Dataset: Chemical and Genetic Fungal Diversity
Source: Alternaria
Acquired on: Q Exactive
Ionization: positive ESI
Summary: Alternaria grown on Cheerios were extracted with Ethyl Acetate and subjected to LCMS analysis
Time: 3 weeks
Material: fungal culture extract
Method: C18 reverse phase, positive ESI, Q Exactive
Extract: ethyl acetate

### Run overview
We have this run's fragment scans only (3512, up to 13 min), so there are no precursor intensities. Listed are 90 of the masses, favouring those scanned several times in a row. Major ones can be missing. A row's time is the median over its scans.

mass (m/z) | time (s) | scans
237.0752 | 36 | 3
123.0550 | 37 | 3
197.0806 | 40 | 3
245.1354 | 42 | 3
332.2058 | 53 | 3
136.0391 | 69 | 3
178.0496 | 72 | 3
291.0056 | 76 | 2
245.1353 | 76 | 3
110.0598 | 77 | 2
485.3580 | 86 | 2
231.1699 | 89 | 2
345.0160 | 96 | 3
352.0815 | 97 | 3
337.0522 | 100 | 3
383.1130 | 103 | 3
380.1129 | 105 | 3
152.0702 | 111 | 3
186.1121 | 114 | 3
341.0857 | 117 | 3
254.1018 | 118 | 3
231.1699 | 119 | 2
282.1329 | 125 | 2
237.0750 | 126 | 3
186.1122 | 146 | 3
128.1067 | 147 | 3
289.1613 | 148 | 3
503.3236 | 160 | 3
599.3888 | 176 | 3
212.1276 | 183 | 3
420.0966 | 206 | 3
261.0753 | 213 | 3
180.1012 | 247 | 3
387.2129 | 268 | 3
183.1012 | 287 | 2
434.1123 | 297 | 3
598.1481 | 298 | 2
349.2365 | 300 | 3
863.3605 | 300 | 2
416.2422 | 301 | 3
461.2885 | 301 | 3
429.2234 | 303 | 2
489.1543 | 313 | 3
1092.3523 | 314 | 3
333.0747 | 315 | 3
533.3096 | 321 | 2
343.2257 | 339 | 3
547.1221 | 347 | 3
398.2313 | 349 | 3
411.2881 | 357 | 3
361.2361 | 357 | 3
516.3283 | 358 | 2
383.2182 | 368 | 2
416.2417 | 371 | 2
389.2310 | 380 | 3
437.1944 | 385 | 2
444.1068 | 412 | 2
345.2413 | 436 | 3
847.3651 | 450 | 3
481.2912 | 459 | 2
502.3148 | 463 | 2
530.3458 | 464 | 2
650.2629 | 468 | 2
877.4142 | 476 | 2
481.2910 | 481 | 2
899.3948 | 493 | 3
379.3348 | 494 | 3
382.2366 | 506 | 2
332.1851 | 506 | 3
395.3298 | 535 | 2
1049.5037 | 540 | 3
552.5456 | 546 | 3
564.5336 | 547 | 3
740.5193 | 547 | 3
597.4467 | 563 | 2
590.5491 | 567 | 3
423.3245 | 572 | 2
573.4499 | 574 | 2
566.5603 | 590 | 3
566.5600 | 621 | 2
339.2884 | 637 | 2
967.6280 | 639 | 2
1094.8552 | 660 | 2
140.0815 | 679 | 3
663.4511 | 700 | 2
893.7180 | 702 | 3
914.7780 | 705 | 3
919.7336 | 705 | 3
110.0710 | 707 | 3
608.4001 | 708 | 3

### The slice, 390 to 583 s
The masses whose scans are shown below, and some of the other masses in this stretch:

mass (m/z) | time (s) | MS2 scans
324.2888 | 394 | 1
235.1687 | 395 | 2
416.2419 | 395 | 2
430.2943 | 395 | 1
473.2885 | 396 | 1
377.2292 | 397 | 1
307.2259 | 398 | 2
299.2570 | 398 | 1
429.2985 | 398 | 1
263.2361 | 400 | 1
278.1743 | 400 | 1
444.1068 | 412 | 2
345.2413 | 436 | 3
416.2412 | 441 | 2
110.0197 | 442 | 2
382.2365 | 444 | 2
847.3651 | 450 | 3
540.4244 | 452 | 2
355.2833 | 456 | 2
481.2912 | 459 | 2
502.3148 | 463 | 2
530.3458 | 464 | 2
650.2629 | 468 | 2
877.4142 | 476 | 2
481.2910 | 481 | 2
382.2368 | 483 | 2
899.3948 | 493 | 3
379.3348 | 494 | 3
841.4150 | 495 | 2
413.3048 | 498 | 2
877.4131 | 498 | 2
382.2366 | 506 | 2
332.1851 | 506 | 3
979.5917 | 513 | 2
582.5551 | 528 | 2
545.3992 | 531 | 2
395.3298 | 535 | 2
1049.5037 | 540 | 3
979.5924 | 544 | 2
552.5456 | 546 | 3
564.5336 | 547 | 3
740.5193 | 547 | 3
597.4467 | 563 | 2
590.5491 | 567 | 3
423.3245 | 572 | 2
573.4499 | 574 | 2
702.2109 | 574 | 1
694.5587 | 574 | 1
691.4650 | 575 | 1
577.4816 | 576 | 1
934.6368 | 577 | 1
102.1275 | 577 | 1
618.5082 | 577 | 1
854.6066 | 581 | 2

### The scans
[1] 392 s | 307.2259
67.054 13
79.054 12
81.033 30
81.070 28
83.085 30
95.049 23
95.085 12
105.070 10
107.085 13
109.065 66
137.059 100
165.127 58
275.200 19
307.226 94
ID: The ion is C19H31O3+.
Assigned peaks: m/z 307.226 C19H31O3+ precursor; m/z 275.200 C18H27O2+ (loss of CH4O); m/z 165.127 C11H17O+; m/z 137.059 C8H9O2+; m/z 109.065 C7H9O+; m/z 107.085 C8H11+; m/z 105.070 C8H9+; m/z 95.085 C7H11+; m/z 95.049 C6H7O+; m/z 83.085 C6H11+; m/z 81.070 C6H9+; m/z 81.033 C5H5O+; m/z 79.054 C6H7+; m/z 67.054 C5H7+

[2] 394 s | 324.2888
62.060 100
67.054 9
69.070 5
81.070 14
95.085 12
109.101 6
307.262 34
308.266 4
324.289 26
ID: [M+H]+ of NAE 18:2, C20H37NO2.
Assigned peaks: m/z 324.289 C20H38NO2+ precursor; m/z 307.262 C20H35O2+ (loss of NH3); m/z 109.101 C8H13+; m/z 95.085 C7H11+; m/z 81.070 C6H9+; m/z 69.070 C5H9+; m/z 67.054 C5H7+; m/z 62.060 C2H8NO+

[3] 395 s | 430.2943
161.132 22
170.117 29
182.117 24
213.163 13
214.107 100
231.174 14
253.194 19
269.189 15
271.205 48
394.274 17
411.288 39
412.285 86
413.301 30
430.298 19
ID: Level 3: C26H39NO4 | [M+H]+ | CCC(C)c1c(O)c(C(=O)C2C3C(C)CC(C)CC3C=CC2C2(C)OC2C)c(O)n1C or isomer.
Assigned peaks: m/z 430.298 C26H40NO4+ precursor; m/z 412.285 C26H38NO3+ (loss of H2O); m/z 394.274 C26H36NO2+ (loss of 2 H2O); m/z 231.174 C16H23O+; m/z 214.107 C10H16NO4+; m/z 213.163 C16H21+; m/z 182.117 C10H16NO2+; m/z 170.117 C9H16NO2+; m/z 161.132 C12H17+

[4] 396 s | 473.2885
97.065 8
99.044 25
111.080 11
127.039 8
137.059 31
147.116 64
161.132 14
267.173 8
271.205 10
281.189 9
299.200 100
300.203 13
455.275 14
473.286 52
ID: The ion is C28H41O6+.
Assigned peaks: m/z 473.286 C28H41O6+ precursor; m/z 299.200 C20H27O2+; m/z 281.189 C20H25O+; m/z 271.205 C19H27O+; m/z 267.173 C19H23O+; m/z 161.132 C12H17+; m/z 147.116 C11H15+; m/z 137.059 C8H9O2+; m/z 127.039 C6H7O3+; m/z 111.080 C7H11O+; m/z 99.044 C5H7O2+; m/z 97.065 C6H9O+

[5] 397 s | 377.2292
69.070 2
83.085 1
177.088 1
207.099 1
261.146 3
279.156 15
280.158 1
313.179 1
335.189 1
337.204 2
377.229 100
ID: C20H34NaO5+; most likely C20H34O5 as [M+Na]+. No structure assigned.
Assigned peaks: m/z 377.229 C20H34NaO5+ precursor; m/z 279.156 C14H24NaO4+ (loss of C6H10O); m/z 261.146 C14H22NaO3+; m/z 207.099 C10H16NaO3+; m/z 177.088 C9H14NaO2+; m/z 83.085 C6H11+; m/z 69.070 C5H9+
Chance of each structure for C20H34O5 [M+Na]+: CCC1OC(=O)C(C)=CC(C)C(O)C(C)CCC(=O)C(C)C(O)C1C (0.07); CCC1OC(=O)C(C)C(O)C(C)C(O)C(C)CCC(=O)C(C)=CC1C (0.06); something else (0.87)

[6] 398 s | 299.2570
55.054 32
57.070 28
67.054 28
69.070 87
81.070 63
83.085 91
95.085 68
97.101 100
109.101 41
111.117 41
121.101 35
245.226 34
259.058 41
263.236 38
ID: The ion is C18H35O3+.
Assigned peaks: m/z 263.236 C18H31O+ (loss of 2 H2O); m/z 245.226 C18H29+ (loss of 3 H2O); m/z 121.101 C9H13+; m/z 111.117 C8H15+; m/z 109.101 C8H13+; m/z 97.101 C7H13+; m/z 95.085 C7H11+; m/z 83.085 C6H11+; m/z 81.070 C6H9+; m/z 69.070 C5H9+; m/z 67.054 C5H7+; m/z 57.070 C4H9+; m/z 55.054 C4H7+

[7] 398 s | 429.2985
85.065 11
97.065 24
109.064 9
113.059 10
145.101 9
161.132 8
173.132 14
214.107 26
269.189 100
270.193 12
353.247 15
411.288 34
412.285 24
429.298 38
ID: The ion is C27H41O4+. Class: Steroids and steroid derivatives.
Assigned peaks: m/z 429.298 C27H41O4+ precursor; m/z 411.288 C27H39O3+ (loss of H2O); m/z 353.247 C24H33O2+ (loss of C3H8O2); m/z 269.189 C19H25O+; m/z 173.132 C13H17+; m/z 161.132 C12H17+; m/z 145.101 C11H13+; m/z 113.059 C6H9O2+; m/z 109.064 C7H9O+; m/z 97.065 C6H9O+; m/z 85.065 C5H9O+

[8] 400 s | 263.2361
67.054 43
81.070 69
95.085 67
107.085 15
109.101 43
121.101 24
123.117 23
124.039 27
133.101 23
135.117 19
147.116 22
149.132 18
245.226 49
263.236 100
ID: The ion is C18H31O+. Class: Fatty Acyls.
Assigned peaks: m/z 263.236 C18H31O+ precursor; m/z 245.226 C18H29+ (loss of H2O); m/z 149.132 C11H17+; m/z 147.116 C11H15+; m/z 135.117 C10H15+; m/z 133.101 C10H13+; m/z 123.117 C9H15+; m/z 121.101 C9H13+; m/z 109.101 C8H13+; m/z 107.085 C8H11+; m/z 95.085 C7H11+; m/z 81.070 C6H9+; m/z 67.054 C5H7+

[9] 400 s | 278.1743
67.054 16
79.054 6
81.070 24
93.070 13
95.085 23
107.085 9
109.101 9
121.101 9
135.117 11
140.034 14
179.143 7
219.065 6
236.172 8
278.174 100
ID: C16H24NO3+; most likely C16H23NO3 as [M+H]+. No structure assigned.
Assigned peaks: m/z 278.174 C16H24NO3+ precursor; m/z 179.143 C12H19O+ (loss of C4H5NO2); m/z 140.034 C6H6NO3+; m/z 135.117 C10H15+; m/z 121.101 C9H13+; m/z 109.101 C8H13+; m/z 107.085 C8H11+; m/z 95.085 C7H11+; m/z 93.070 C7H9+; m/z 81.070 C6H9+; m/z 79.054 C6H7+; m/z 67.054 C5H7+
Chance of each structure for C16H23NO3 [M+H]+: Cordypyridone B, C=CC1(C)CC(C)CC(C)C1c1c(O)ccn(O)c1=O (0.18); CC1CC(C)C2c3c(ccn(O)c3=O)OC(C)C2(C)C1 (0.08); Asperpyridone A, COn1ccc2c(c1=O)C1C(C)CC(C)CC1C(C)O2 (0.04); Hypocrellutin A, CC1CC(C)C2c3c(ccn(O)c3=O)OC(C)(C1)C2C (0.04); Methyl pyridoxatin, C=CC1CC(C)CC(C)C1c1c(O)ccn(OC)c1=O (0.03); something else (0.63)

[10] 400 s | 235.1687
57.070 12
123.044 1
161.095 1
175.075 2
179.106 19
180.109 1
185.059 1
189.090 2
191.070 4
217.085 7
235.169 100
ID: C15H23O2+; most likely C15H22O2 as [M+H]+. No structure assigned.
Assigned peaks: m/z 235.169 C15H23O2+ precursor; m/z 179.106 C11H15O2+ (loss of C4H8); m/z 161.095 C11H13O+ (loss of C4H10O); m/z 123.044 C7H7O2+; m/z 57.070 C4H9+
Chance of each structure for C15H22O2 [M+H]+: 3,5-Ditert-butyl-4-hydroxybenzaldehyde, CC(C)(C)c1cc(C=O)cc(C(C)(C)C)c1O (0.38); 3,5-Di-tert-butylsalicylaldehyde, CC(C)(C)c1cc(C=O)c(O)c(C(C)(C)C)c1 (0.19); 3,5-Di-tert-butylbenzoic acid, CC(C)(C)c1cc(C(=O)O)cc(C(C)(C)C)c1 (0.04); something else (0.39)

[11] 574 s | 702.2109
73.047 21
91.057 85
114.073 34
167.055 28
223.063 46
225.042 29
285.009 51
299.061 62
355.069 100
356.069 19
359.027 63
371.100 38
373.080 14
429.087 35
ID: Likely siloxane background ion.

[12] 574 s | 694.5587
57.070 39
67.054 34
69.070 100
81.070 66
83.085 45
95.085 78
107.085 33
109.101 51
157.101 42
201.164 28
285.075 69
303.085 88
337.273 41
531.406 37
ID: By mass alone: 157.101 C12H13+, 109.101 C8H13+, 107.085 C8H11+, 95.085 C7H11+, 83.085 C6H11+, 81.070 C6H9+, 69.070 C5H9+, 67.054 C5H7+, 57.070 C4H9+.

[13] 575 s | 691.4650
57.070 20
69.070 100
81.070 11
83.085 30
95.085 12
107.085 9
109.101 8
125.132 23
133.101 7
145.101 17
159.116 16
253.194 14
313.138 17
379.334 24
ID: By mass alone: 159.116 C12H15+, 145.101 C11H13+, 133.101 C10H13+, 125.132 C9H17+, 109.101 C8H13+, 107.085 C8H11+, 95.085 C7H11+, 83.085 C6H11+, 81.070 C6H9+, 69.070 C5H9+, 57.070 C4H9+.

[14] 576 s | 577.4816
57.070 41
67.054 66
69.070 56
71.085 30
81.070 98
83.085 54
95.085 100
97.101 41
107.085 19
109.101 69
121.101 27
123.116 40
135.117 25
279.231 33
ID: Ion formula probably C36H65O5+. Class: Glycerolipids. A better scan would help confirm this.
Assigned peaks: m/z 279.231 C18H31O2+; m/z 135.117 C10H15+; m/z 123.116 C9H15+; m/z 121.101 C9H13+; m/z 109.101 C8H13+; m/z 107.085 C8H11+; m/z 97.101 C7H13+; m/z 95.085 C7H11+; m/z 83.085 C6H11+; m/z 81.070 C6H9+; m/z 71.085 C5H11+; m/z 69.070 C5H9+; m/z 67.054 C5H7+; m/z 57.070 C4H9+

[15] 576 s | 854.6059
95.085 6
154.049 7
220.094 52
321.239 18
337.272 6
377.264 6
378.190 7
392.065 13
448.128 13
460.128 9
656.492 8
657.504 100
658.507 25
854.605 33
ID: By mass alone: 154.049 C7H8NO3+, 95.085 C7H11+.

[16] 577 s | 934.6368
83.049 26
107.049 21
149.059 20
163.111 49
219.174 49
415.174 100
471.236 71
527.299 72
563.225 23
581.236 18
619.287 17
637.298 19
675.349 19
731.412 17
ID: [M+NH4]+ of C56H84O10, probably CC(C)(C)c1cc(CCC(=O)OCC(CO)(COC(=O)CCc2cc(C(C)(C)C)c(O)c(C(C)(C)C)c2)COC(=O)CCc2cc(C(C)(C)C)c(O)c(C(C)(C)C)c2)cc(C(C)(C)C)c1O.
Assigned peaks: m/z 637.298 C36H45O10+; m/z 581.236 C32H37O10+; m/z 527.299 C31H43O7+; m/z 471.236 C27H35O7+; m/z 415.174 C23H27O7+; m/z 219.174 C15H23O+; m/z 163.111 C11H15O+; m/z 149.059 C9H9O2+; m/z 107.049 C7H7O+ hydroxybenzyl; m/z 83.049 C5H7O+
Chance of each structure for C56H84O10 [M+NH4]+: CC(C)(C)c1cc(CCC(=O)OCC(CO)(COC(=O)CCc2cc(C(C)(C)C)c(O)c(C(C)(C)C)c2)COC(=O)CCc2cc(C(C)(C)C)c(O)c(C(C)(C)C)c2)cc(C(C)(C)C)c1O (0.75); something else (0.25)

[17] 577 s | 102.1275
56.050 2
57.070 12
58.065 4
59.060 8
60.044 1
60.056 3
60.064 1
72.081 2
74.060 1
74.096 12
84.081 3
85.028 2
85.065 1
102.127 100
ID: Tentatively Triethylamine, CCN(CC)CC (C6H15N, [M+H]+). Class: Organonitrogen compounds.
Assigned peaks: m/z 102.127 C6H16N+ precursor; m/z 74.096 C4H12N+ (loss of C2H4); m/z 72.081 C4H10N+ (loss of C2H6); m/z 58.065 C3H8N+ (loss of C3H8); m/z 57.070 C4H9+ (loss of C2H7N)
Chance of each structure for C6H15N [M+H]+: Triethylamine, CCN(CC)CC (0.61); N,N-dimethylbutylamine, CCCCN(C)C (0.04); hexylamine, CCCCCCN (0.03); something else (0.32)

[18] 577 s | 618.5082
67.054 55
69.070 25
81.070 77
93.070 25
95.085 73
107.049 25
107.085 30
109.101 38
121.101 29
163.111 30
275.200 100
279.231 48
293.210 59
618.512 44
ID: Ion formula probably C38H68NO5+. Another ion of the same compound would help confirm this.
Assigned peaks: m/z 618.512 C38H68NO5+ precursor; m/z 293.210 C18H29O3+; m/z 279.231 C18H31O2+; m/z 275.200 C18H27O2+; m/z 163.111 C11H15O+; m/z 121.101 C9H13+; m/z 109.101 C8H13+; m/z 107.085 C8H11+; m/z 107.049 C7H7O+; m/z 95.085 C7H11+; m/z 93.070 C7H9+; m/z 81.070 C6H9+; m/z 69.070 C5H9+; m/z 67.054 C5H7+

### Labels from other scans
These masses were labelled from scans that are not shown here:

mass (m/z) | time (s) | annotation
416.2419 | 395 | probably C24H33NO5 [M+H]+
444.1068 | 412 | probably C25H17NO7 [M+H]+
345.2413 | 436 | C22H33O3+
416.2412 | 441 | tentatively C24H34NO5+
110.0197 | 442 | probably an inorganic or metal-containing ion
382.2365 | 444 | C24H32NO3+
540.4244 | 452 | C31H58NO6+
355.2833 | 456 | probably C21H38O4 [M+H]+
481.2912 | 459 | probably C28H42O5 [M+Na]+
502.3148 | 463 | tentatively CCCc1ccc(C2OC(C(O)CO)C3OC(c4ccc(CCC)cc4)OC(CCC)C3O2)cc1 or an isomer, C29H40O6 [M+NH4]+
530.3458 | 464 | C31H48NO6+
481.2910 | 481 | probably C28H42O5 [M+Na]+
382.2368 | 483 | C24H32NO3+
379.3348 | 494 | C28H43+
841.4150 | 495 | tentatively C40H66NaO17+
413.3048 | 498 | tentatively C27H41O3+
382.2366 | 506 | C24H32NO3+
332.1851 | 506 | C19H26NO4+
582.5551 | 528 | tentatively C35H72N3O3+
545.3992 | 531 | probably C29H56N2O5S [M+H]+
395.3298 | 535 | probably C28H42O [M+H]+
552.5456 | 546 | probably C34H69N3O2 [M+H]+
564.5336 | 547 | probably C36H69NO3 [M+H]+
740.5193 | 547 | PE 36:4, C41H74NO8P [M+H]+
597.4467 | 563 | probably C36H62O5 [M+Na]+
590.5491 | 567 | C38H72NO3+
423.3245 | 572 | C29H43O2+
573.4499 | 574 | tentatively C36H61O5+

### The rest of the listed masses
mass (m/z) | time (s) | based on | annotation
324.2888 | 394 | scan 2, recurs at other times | NAE 18:2, C20H37NO2 [M+H]+ (perhaps background, or a peak's tail)
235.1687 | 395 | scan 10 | probably C15H22O2 [M+H]+
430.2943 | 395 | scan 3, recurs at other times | tentatively CCC(C)c1c(O)c(C(=O)C2C3C(C)CC(C)CC3C=CC2C2(C)OC2C)c(O)n1C or an isomer, C26H39NO4 [M+H]+ (perhaps background, or a peak's tail)
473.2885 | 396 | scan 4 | C28H41O6+
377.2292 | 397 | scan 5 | probably C20H34O5 [M+Na]+
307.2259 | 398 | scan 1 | C19H31O3+
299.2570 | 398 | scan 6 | C18H35O3+
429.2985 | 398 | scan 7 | C27H41O4+
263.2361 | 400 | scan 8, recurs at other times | C18H31O+ (perhaps background, or a peak's tail)
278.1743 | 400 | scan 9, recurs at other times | probably C16H23NO3 [M+H]+ (perhaps background, or a peak's tail)
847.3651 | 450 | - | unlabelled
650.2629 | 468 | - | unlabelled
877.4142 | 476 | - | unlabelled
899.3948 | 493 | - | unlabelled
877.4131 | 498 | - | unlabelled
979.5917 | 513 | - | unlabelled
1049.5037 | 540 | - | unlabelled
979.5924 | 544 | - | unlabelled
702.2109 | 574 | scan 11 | probably a siloxane background ion
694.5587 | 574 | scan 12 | unlabelled
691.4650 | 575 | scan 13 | unlabelled
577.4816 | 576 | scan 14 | tentatively C36H65O5+
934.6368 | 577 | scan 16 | likely CC(C)(C)c1cc(CCC(=O)OCC(CO)(COC(=O)CCc2cc(C(C)(C)C)c(O)c(C(C)(C)C)c2)COC(=O)CCc2cc(C(C)(C)C)c(O)c(C(C)(C)C)c2)cc(C(C)(C)C)c1O, C56H84O10 [M+NH4]+, usually a lab contaminant
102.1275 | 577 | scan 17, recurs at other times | tentatively Triethylamine, C6H15N [M+H]+, usually a lab contaminant (perhaps background, or a peak's tail)
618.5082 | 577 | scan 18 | tentatively C38H68NO5+
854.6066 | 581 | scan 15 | unlabelled